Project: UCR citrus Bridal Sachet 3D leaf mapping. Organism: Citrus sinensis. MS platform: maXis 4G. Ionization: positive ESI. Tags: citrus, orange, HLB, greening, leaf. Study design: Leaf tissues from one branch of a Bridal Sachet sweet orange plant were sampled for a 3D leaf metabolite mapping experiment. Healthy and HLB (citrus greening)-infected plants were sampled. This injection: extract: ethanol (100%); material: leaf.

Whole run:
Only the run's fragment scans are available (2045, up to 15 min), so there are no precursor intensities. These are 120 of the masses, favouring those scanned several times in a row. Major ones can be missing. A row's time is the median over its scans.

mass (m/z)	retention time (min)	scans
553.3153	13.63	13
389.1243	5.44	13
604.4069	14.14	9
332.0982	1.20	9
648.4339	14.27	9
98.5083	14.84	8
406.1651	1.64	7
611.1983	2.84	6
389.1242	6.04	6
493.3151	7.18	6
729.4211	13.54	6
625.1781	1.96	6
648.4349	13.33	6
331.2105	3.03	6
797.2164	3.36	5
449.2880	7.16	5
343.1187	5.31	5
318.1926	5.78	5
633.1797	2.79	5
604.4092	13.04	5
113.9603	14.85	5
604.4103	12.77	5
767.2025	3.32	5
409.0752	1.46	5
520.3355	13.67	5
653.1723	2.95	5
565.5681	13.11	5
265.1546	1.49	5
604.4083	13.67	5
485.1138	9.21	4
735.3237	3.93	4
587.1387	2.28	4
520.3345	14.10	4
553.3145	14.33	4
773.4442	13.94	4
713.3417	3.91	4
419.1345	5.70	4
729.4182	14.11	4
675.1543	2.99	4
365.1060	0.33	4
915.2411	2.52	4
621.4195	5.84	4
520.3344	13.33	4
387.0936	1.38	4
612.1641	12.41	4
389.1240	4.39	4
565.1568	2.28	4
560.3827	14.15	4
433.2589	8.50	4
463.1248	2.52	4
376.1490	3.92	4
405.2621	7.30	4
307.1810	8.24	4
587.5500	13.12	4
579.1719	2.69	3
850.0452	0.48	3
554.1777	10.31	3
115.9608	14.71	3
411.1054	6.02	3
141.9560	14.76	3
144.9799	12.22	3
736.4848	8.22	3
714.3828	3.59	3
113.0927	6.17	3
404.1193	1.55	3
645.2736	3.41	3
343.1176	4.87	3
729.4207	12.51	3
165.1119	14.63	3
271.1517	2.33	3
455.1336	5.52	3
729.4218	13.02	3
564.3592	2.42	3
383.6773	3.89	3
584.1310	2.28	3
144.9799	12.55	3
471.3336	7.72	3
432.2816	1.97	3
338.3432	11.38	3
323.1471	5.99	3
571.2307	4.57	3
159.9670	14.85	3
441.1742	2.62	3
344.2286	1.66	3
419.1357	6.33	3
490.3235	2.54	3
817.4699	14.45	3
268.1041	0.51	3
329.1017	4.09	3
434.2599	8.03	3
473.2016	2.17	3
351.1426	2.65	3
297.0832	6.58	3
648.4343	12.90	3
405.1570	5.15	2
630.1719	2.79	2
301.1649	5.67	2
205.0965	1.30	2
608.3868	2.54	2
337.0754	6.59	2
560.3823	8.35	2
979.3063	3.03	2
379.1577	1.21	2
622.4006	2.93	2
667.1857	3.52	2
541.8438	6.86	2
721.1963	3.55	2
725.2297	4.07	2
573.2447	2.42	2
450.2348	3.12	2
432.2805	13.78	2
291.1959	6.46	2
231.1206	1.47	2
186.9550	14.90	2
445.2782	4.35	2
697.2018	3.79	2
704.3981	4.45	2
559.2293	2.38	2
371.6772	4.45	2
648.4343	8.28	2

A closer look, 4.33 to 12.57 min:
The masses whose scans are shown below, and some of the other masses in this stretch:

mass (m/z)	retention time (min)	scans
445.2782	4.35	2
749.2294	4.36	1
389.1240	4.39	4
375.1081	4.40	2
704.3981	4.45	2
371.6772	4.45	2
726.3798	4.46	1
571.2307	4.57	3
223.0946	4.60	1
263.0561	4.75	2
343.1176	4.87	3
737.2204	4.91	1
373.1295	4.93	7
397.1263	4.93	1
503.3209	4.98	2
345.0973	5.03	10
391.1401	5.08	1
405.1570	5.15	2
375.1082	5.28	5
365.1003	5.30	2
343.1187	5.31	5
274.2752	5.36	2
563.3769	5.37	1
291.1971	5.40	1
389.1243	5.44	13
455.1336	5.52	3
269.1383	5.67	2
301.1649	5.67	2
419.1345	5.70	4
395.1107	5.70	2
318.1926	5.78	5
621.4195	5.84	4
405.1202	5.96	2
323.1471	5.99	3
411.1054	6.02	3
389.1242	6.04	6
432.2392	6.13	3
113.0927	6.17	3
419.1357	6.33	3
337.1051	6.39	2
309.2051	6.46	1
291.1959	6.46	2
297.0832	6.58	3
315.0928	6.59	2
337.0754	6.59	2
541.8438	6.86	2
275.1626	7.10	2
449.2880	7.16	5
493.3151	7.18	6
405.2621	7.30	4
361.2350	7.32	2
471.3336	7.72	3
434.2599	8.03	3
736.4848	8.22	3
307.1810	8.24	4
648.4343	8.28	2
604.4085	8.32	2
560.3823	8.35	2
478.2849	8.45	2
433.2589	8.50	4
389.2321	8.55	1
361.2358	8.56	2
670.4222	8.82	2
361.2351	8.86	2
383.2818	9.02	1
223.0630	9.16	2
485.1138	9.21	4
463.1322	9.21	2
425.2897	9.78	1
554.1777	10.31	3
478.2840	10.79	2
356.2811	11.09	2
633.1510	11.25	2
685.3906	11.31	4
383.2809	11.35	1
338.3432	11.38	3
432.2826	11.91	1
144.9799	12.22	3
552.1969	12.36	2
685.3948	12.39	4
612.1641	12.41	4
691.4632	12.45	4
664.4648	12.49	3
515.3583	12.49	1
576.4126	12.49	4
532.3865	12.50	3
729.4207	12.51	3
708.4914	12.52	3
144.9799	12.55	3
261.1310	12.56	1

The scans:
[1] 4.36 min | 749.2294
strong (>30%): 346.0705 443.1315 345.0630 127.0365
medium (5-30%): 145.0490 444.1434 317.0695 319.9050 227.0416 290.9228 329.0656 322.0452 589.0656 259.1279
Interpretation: Best ion formula, uncertain: C33H42NaO18+. A better scan would help confirm this. Estimated probability 0.82.
Fragment ions: 127.0365: C4H8NaO3+; 145.0490: C6H9O4+; 259.1279: C14H20NaO3+; 317.0695: C9H17O12+

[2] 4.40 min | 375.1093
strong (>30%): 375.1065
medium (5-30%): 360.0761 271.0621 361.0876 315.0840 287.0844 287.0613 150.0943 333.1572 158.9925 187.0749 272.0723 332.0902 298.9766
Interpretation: Composition C19H19O8+; not identified further. A better scan would help confirm this.

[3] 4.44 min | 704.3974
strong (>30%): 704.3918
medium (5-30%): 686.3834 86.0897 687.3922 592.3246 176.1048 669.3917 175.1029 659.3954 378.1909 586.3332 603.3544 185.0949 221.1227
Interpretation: C34H54N7O9+; most likely C34H53N7O9 as [M+H]+. No structure assigned. Estimated probability 0.83. Likely class: Carboxylic acids and derivatives. A better scan would help confirm this.
Fragment ions: 185.0949: C13H13O+; 221.1227: C7H17N4O4+; 686.3834: C34H52N7O8+ (loss of H2O); 704.3918: precursor

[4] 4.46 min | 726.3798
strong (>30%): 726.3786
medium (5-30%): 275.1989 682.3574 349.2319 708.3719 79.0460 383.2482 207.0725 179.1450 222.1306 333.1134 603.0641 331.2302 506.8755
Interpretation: Elutes with scan 3, and the two masses fit one molecule, C34H53N7O9, as [M+H]+ there and [M+Na]+ here. So this ion is probably C34H53N7NaO9+.
Fragment ions: 708.3719: C34H51N7NaO8+ (loss of H2O); 726.3786: precursor

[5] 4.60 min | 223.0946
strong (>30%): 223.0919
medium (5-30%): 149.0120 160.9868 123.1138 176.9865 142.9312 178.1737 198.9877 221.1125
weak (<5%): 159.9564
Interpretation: Best ion formula, uncertain: C10H16NaO4+. This ion alone may not settle the call.

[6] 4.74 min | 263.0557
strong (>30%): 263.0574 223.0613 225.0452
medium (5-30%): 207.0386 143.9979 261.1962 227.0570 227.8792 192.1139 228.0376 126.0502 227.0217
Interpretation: Reads as siloxane background ion. Estimated probability 0.95.

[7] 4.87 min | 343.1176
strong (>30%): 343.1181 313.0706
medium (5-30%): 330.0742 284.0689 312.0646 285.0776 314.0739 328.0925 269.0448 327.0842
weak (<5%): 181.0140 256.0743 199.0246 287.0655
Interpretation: [M+H]+ of C19H18O6; probably 6-Demethoxytangeretin, COc1ccc(-c2cc(=O)c3c(OC)cc(OC)c(OC)c3o2)cc1 or a near isomer. Estimated probability 0.85. Likely class: Flavonoids.
Possible structures for C19H18O6 [M+H]+ (probability): 6-Demethoxytangeretin, COc1ccc(-c2cc(=O)c3c(OC)cc(OC)c(OC)c3o2)cc1 (0.23); Scutellarein tetramethyl ether, COc1ccc(-c2cc(=O)c3c(OC)c(OC)c(OC)cc3o2)cc1 (0.11); COc1ccc(-c2coc3c(OC)c(OC)cc(OC)c3c2=O)cc1 (0.04); other (0.62)
Fragment ions: 181.0140: C8H5O5+; 199.0246: C8H7O6+; 269.0448: C15H9O5+ (loss of C4H10O); 313.0706: C17H13O6+ (loss of C2H6); 327.0842: C18H15O6+ (loss of CH4); 343.1181: precursor

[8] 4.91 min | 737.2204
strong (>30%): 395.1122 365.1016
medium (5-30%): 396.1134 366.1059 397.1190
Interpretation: Best ion formula, uncertain: C32H42NaO18+. A better scan would help confirm this. Estimated probability 0.80.

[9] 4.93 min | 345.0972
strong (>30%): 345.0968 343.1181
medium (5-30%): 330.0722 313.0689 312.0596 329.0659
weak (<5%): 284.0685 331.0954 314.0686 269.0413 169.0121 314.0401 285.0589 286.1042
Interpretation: C18H17O7+; most likely C18H16O7 as [M+H]+. No structure assigned. Estimated probability 0.82. Likely class: Flavonoids.
Fragment ions: 169.0121: C7H5O5+; 269.0413: C15H9O5+ (loss of C3H8O2); 313.0689: C17H13O6+ (loss of CH4O); 329.0659: C17H13O7+ (loss of CH4); 345.0968: precursor

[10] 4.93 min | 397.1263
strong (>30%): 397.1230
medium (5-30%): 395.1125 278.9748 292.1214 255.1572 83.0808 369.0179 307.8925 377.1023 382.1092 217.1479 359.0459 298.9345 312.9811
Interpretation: Best ion formula, uncertain: C20H22NaO7+. A better scan would help confirm this.

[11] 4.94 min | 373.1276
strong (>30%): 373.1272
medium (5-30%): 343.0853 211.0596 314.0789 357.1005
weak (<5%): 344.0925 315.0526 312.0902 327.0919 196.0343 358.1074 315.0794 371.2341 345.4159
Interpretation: Composition C20H21O7+; not identified further. A better scan would help confirm this.

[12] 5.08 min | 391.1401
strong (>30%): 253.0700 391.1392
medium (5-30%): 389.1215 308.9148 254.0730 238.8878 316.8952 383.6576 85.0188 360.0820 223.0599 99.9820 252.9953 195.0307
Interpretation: Best ion formula, uncertain: C21H19N4O4+. Estimated probability 0.51.
Possible structures for C21H18N4O4 [M+H]+ (probability): COc1ccc(OC)c(C2c3ccc(O)cc3Oc3nc(N)c(C#N)c(N)c32)c1 (0.06); COc1ccc(C2c3ccc(O)cc3Oc3nc(N)c(C#N)c(N)c32)cc1OC (0.04); other (0.90)
Fragment ions: 223.0599: C12H7N4O+; 253.0700: C13H9N4O2+; 391.1392: precursor

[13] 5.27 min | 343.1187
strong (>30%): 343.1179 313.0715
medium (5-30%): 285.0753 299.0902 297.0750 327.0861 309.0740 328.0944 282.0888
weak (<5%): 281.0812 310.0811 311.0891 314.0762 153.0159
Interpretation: [M+H]+ of Scutellarein tetramethyl ether (C19H18O6); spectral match. c1c(-c2ccc(OC)cc2)oc2cc(OC)c(OC)c(OC)c2c1=O.
Fragment ions: 281.0812: C17H13O4+ (loss of C2H6O2); 285.0753: C16H13O5+ (loss of C3H6O); 297.0750: C17H13O5+ (loss of C2H6O); 299.0902: C17H15O5+ (loss of C2H4O); 309.0740: C18H13O5+; 311.0891: C18H15O5+ (loss of CH4O); 313.0715: C17H13O6+ (loss of C2H6); 327.0861: C18H15O6+ (loss of CH4); 343.1179: precursor

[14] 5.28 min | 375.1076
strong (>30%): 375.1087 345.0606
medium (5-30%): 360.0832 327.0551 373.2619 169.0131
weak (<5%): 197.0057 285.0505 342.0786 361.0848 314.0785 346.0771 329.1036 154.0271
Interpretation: C19H19O8+; most likely C19H18O8 as [M+H]+. No structure assigned. Estimated probability 0.85. Likely class: Flavonoids.
Fragment ions: 169.0131: C7H5O5+; 197.0057: C8H5O6+; 329.1036: C18H17O6+ (loss of CH2O2); 345.0606: C17H13O8+ (loss of C2H6); 375.1087: precursor

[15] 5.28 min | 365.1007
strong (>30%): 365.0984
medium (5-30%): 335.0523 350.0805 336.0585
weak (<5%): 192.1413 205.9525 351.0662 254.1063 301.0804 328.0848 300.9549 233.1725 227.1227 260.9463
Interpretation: Appears at about the same time as scan 13, and the two masses fit one molecule, C19H18O6, as [M+H]+ there and [M+Na]+ here. That would make the ion C19H18NaO6+.

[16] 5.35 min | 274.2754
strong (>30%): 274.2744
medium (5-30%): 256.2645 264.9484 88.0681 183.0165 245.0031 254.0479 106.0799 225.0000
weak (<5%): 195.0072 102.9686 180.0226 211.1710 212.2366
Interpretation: Composition C16H36NO2+; not identified further. A better scan would help confirm this.

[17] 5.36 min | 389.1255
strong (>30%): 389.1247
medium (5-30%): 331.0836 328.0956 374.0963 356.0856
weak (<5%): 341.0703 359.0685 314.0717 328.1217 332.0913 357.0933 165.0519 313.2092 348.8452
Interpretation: Composition C20H21O8+; not identified further. A better scan would help confirm this.

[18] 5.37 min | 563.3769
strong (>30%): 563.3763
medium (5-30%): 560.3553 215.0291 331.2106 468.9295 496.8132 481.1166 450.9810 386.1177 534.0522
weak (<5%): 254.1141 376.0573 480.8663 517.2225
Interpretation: Best ion formula, uncertain: C27H56NaO10+. This ion alone may not settle the call.

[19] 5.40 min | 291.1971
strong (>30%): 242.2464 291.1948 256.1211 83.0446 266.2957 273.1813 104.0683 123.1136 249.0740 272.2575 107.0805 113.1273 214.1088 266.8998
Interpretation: Best ion formula, uncertain: C18H27O3+. A better scan would help confirm this.

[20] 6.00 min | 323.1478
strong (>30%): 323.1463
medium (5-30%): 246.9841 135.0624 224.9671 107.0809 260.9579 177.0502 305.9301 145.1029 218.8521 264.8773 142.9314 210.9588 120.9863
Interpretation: Best ion formula, uncertain: C15H24NaO6+. This ion alone may not settle the call.

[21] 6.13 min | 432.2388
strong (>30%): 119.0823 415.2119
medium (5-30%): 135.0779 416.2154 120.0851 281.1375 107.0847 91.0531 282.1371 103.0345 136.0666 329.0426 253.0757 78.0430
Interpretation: Best ion formula, uncertain: C24H34NO6+. Some main peaks are unassigned, so the spectrum may be mixed.

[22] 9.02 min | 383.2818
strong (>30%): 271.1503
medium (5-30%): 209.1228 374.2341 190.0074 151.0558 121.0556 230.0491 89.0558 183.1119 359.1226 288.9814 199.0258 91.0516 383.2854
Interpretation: Best ion formula, uncertain: C22H39O5+. A better scan would help confirm this. Some main peaks are unassigned, so the spectrum may be mixed.

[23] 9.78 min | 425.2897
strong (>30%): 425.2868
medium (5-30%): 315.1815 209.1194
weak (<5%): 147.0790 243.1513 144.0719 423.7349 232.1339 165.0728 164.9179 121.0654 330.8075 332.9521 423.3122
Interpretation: Best ion formula, uncertain: C22H42NaO6+. This ion alone may not settle the call.

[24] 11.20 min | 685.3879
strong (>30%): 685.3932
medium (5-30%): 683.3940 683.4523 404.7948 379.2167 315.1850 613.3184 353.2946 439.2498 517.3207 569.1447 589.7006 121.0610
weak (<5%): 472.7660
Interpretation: Best ion formula, uncertain: C34H62KO11+. This ion alone may not settle the call.

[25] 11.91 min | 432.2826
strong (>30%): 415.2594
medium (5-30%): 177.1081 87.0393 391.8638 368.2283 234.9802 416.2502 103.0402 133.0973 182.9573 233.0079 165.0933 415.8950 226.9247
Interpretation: Best ion formula, uncertain: C18H42NO10+. The call may need more than this one scan. Some main peaks are unassigned, so the spectrum may be mixed.

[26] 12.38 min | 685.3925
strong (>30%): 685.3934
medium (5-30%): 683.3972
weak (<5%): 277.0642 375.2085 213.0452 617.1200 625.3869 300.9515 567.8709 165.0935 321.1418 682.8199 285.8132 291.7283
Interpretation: Best ion formula, uncertain: C34H62KO11+. This ion alone may not settle the call.

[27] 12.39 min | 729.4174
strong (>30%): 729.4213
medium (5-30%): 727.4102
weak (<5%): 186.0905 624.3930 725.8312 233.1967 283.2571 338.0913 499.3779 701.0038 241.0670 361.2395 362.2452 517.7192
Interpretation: Best ion formula, uncertain: C36H66KO12+. This ion alone may not settle the call.

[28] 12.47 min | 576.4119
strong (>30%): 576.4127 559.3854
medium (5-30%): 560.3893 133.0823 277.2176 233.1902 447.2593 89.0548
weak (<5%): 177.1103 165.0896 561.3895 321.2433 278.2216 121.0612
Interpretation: [M+NH4]+ of C30H54O9, probably Anapoe-X-114, CC(C)(C)CC(C)(C)c1ccc(OCCOCCOCCOCCOCCOCCOCCOCCO)cc1. Estimated probability 0.75. Likely class: Benzene and substituted derivatives.
Possible structures for C30H54O9 [M+NH4]+ (probability): Anapoe-X-114, CC(C)(C)CC(C)(C)c1ccc(OCCOCCOCCOCCOCCOCCOCCOCCO)cc1 (0.75); CCCCCCCCc1ccc(OCCOCCOCCOCCOCCOCCOCCOCCO)cc1 (0.04); other (0.21)
Fragment ions: 165.0896: C10H13O2+; 177.1103: C8H17O4+ (*CCOCCOCCOCCO); 233.1902: C16H25O+ (*CCOc1ccc(C(C)(C)CC(C)(C)C)cc1); 277.2176: C18H29O2+ (*CCOCCOc1ccc(C(C)(C)CC(C)(C)C)cc1); 447.2593: C22H39O9+ (*c1ccc(OCCOCCOCCOCCOCCOCCOCCOCCO)cc1); 559.3854: C30H55O9+ (loss of NH3); 576.4127: precursor

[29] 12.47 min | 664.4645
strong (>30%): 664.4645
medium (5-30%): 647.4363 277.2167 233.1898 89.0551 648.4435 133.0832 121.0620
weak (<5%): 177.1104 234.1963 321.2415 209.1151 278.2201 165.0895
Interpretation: Tentatively Oxtoxynol-10, CC(C)(C)CC(C)(C)c1ccc(OCCOCCOCCOCCOCCOCCOCCOCCOCCOCCO)cc1 (C34H62O11, [M+NH4]+). Estimated probability 0.59. Likely class: Benzene and substituted derivatives.
Possible structures for C34H62O11 [M+NH4]+ (probability): Oxtoxynol-10, CC(C)(C)CC(C)(C)c1ccc(OCCOCCOCCOCCOCCOCCOCCOCCOCCOCCO)cc1 (0.59); CCCCCCCCc1ccc(OCCOCCOCCOCCOCCOCCOCCOCCOCCOCCO)cc1 (0.10); CCCCCC(C)(C)c1ccc(OCCOCCOCCOCCOCCOCCOCCOCCOCCOCCO)cc1 (0.04); other (0.27)
Fragment ions: 165.0895: C10H13O2+; 177.1104: C8H17O4+; 209.1151: C12H17O3+; 233.1898: C16H25O+; 277.2167: C18H29O2+; 321.2415: C20H33O3+; 647.4363: C34H63O11+ (loss of NH3); 664.4645: precursor

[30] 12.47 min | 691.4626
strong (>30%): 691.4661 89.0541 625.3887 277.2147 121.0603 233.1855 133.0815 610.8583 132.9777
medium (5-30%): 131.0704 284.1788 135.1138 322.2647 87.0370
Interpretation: Best ion formula, uncertain: C36H67O12+. A better scan would help confirm this. Some main peaks are unassigned, so the spectrum may be mixed.

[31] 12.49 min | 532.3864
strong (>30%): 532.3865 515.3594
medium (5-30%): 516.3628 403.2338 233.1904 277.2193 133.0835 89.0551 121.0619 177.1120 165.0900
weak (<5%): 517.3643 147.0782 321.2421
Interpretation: [M+NH4]+ of C28H50O8, probably CC(C)(C)CC(C)(C)c1ccc(OCCOCCOCCOCCOCCOCCOCCO)cc1. Estimated probability 0.76. Likely class: Benzene and substituted derivatives.
Possible structures for C28H50O8 [M+NH4]+ (probability): CC(C)(C)CC(C)(C)c1ccc(OCCOCCOCCOCCOCCOCCOCCO)cc1 (0.76); CCCCCC(C)(C)c1ccc(OCCOCCOCCOCCOCCOCCOCCO)cc1 (0.04); other (0.20)
Fragment ions: 165.0900: C10H13O2+; 233.1904: C16H25O+ (*CCOc1ccc(C(C)(C)CC(C)(C)C)cc1); 403.2338: C20H35O8+ (*c1ccc(OCCOCCOCCOCCOCCOCCOCCO)cc1); 515.3594: C28H51O8+ (loss of NH3); 532.3865: precursor

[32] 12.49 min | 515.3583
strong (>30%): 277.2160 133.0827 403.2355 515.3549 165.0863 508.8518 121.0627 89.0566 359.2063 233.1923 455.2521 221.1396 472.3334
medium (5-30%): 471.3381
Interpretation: Best ion formula, uncertain: C28H51O8+. Some main peaks are unassigned, so the spectrum may be mixed.

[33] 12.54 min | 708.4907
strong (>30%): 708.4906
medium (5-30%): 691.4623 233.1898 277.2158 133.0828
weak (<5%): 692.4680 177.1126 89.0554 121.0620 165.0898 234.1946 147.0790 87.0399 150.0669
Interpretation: Tentatively Octoxynol-11, CC(C)(C)CC(C)(C)c1ccc(OCCOCCOCCOCCOCCOCCOCCOCCOCCOCCOCCO)cc1 (C36H66O12, [M+NH4]+). Estimated probability 0.52.
Possible structures for C36H66O12 [M+NH4]+ (probability): Octoxynol-11, CC(C)(C)CC(C)(C)c1ccc(OCCOCCOCCOCCOCCOCCOCCOCCOCCOCCOCCO)cc1 (0.52); CCCCCCCCc1ccc(OCCOCCOCCOCCOCCOCCOCCOCCOCCOCCOCCO)cc1 (0.11); other (0.37)
Fragment ions: 147.0790: C10H11O+; 165.0898: C10H13O2+; 177.1126: C8H17O4+; 233.1898: C16H25O+; 277.2158: C18H29O2+; 691.4623: C36H67O12+ (loss of NH3); 708.4906: precursor

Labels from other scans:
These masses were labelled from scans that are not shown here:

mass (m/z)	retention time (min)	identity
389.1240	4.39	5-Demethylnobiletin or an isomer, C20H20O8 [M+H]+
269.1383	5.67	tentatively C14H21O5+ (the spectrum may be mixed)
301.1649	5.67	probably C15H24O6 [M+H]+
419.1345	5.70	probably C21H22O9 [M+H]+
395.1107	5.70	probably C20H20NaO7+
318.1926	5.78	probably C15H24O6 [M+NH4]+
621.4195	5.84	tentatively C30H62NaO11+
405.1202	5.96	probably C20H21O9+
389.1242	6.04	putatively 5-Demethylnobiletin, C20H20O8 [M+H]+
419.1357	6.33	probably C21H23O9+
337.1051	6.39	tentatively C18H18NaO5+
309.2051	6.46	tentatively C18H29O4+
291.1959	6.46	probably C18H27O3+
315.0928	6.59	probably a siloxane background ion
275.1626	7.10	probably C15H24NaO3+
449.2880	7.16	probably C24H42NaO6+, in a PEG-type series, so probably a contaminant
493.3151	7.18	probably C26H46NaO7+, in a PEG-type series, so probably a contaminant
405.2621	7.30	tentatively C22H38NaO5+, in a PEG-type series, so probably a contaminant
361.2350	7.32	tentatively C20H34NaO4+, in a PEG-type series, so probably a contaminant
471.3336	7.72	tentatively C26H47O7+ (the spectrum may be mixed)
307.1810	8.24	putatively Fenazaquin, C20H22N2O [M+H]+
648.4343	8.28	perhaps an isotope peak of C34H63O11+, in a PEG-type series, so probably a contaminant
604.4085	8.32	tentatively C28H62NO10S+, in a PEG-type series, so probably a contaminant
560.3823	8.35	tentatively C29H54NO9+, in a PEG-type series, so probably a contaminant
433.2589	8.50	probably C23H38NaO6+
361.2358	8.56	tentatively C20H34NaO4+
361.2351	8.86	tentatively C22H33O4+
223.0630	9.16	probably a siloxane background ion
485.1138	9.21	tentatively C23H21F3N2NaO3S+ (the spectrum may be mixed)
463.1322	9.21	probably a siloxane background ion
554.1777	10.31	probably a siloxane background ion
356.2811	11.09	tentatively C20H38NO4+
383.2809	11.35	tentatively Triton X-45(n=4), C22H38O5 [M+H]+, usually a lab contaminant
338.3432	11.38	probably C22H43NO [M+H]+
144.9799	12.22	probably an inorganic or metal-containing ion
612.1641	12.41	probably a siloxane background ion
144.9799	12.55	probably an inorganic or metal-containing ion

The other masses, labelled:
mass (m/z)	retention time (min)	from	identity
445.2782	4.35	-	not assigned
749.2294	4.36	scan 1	tentatively C33H42NaO18+
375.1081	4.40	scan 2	probably C19H19O8+
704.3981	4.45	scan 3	probably C34H53N7O9 [M+H]+
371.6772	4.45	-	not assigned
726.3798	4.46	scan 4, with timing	probably [M+Na]+ of the molecule that gives 704.3981 (C34H53N7O9)
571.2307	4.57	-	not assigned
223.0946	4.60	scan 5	tentatively C10H16NaO4+
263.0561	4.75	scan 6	probably a siloxane background ion
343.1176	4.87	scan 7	likely 6-Demethoxytangeretin or an isomer, C19H18O6 [M+H]+
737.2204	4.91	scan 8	tentatively C32H42NaO18+
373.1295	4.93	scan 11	probably C20H21O7+
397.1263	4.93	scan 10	tentatively C20H22NaO7+
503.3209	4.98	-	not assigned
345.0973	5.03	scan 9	probably C18H16O7 [M+H]+
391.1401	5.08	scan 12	tentatively C21H19N4O4+
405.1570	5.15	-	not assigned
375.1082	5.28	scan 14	probably C19H18O8 [M+H]+
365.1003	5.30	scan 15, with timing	probably [M+Na]+ of the molecule that gives 343.1187 (putatively Scutellarein tetramethyl ether)
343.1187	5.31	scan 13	putatively Scutellarein tetramethyl ether, C19H18O6 [M+H]+
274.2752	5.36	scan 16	probably C16H36NO2+
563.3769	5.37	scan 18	tentatively C27H56NaO10+
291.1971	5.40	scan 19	tentatively C18H27O3+
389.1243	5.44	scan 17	probably C20H21O8+
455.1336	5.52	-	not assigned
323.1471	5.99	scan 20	tentatively C15H24NaO6+
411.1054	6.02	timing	probably [M+Na]+ of the molecule that gives 389.1242 (putatively 5-Demethylnobiletin)
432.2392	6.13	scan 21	tentatively C24H34NO6+ (the spectrum may be mixed)
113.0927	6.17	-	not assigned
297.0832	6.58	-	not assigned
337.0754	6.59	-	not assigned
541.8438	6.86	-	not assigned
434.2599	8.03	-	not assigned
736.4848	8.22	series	likely an ethoxylated polymer, one of a series with steps of C2H4O
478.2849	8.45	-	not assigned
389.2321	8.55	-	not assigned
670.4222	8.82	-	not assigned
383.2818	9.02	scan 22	tentatively C22H39O5+ (the spectrum may be mixed)
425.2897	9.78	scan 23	tentatively C22H42NaO6+
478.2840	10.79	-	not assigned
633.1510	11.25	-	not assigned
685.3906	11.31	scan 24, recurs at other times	tentatively C34H62KO11+ (perhaps background, or a peak's tail)
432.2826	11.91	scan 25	tentatively C18H42NO10+ (the spectrum may be mixed)
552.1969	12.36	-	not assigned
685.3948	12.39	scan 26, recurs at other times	tentatively C34H62KO11+ (perhaps background, or a peak's tail)
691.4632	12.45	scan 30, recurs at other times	tentatively C36H67O12+ (the spectrum may be mixed) (perhaps background, or a peak's tail)
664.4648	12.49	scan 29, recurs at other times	tentatively Oxtoxynol-10, C34H62O11 [M+NH4]+, usually a lab contaminant (perhaps background, or a peak's tail)
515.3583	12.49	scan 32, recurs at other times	tentatively C28H51O8+ (the spectrum may be mixed) (perhaps background, or a peak's tail)
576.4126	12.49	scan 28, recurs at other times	likely Anapoe-X-114, C30H54O9 [M+NH4]+, usually a lab contaminant (perhaps background, or a peak's tail)
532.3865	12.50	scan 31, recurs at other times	likely CC(C)(C)CC(C)(C)c1ccc(OCCOCCOCCOCCOCCOCCOCCO)cc1, C28H50O8 [M+NH4]+, usually a lab contaminant (perhaps background, or a peak's tail)
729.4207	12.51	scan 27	tentatively C36H66KO12+
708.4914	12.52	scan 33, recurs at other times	tentatively Octoxynol-11, C36H66O12 [M+NH4]+, usually a lab contaminant (perhaps background, or a peak's tail)
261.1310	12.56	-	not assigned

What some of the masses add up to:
- At 4.45 min, 2 masses probably come from one molecule, C34H53N7O9: 704.3981 [M+H]+ and 726.3798 [M+Na]+.
- At 5.31 min, 2 masses probably come from one molecule, putatively Scutellarein tetramethyl ether (C19H18O6): 343.1187 [M+H]+ and 365.1003 [M+Na]+.
- At 6.04 min, 2 masses probably come from one molecule, putatively 5-Demethylnobiletin (C20H20O8): 389.1242 [M+H]+ and 411.1054 [M+Na]+.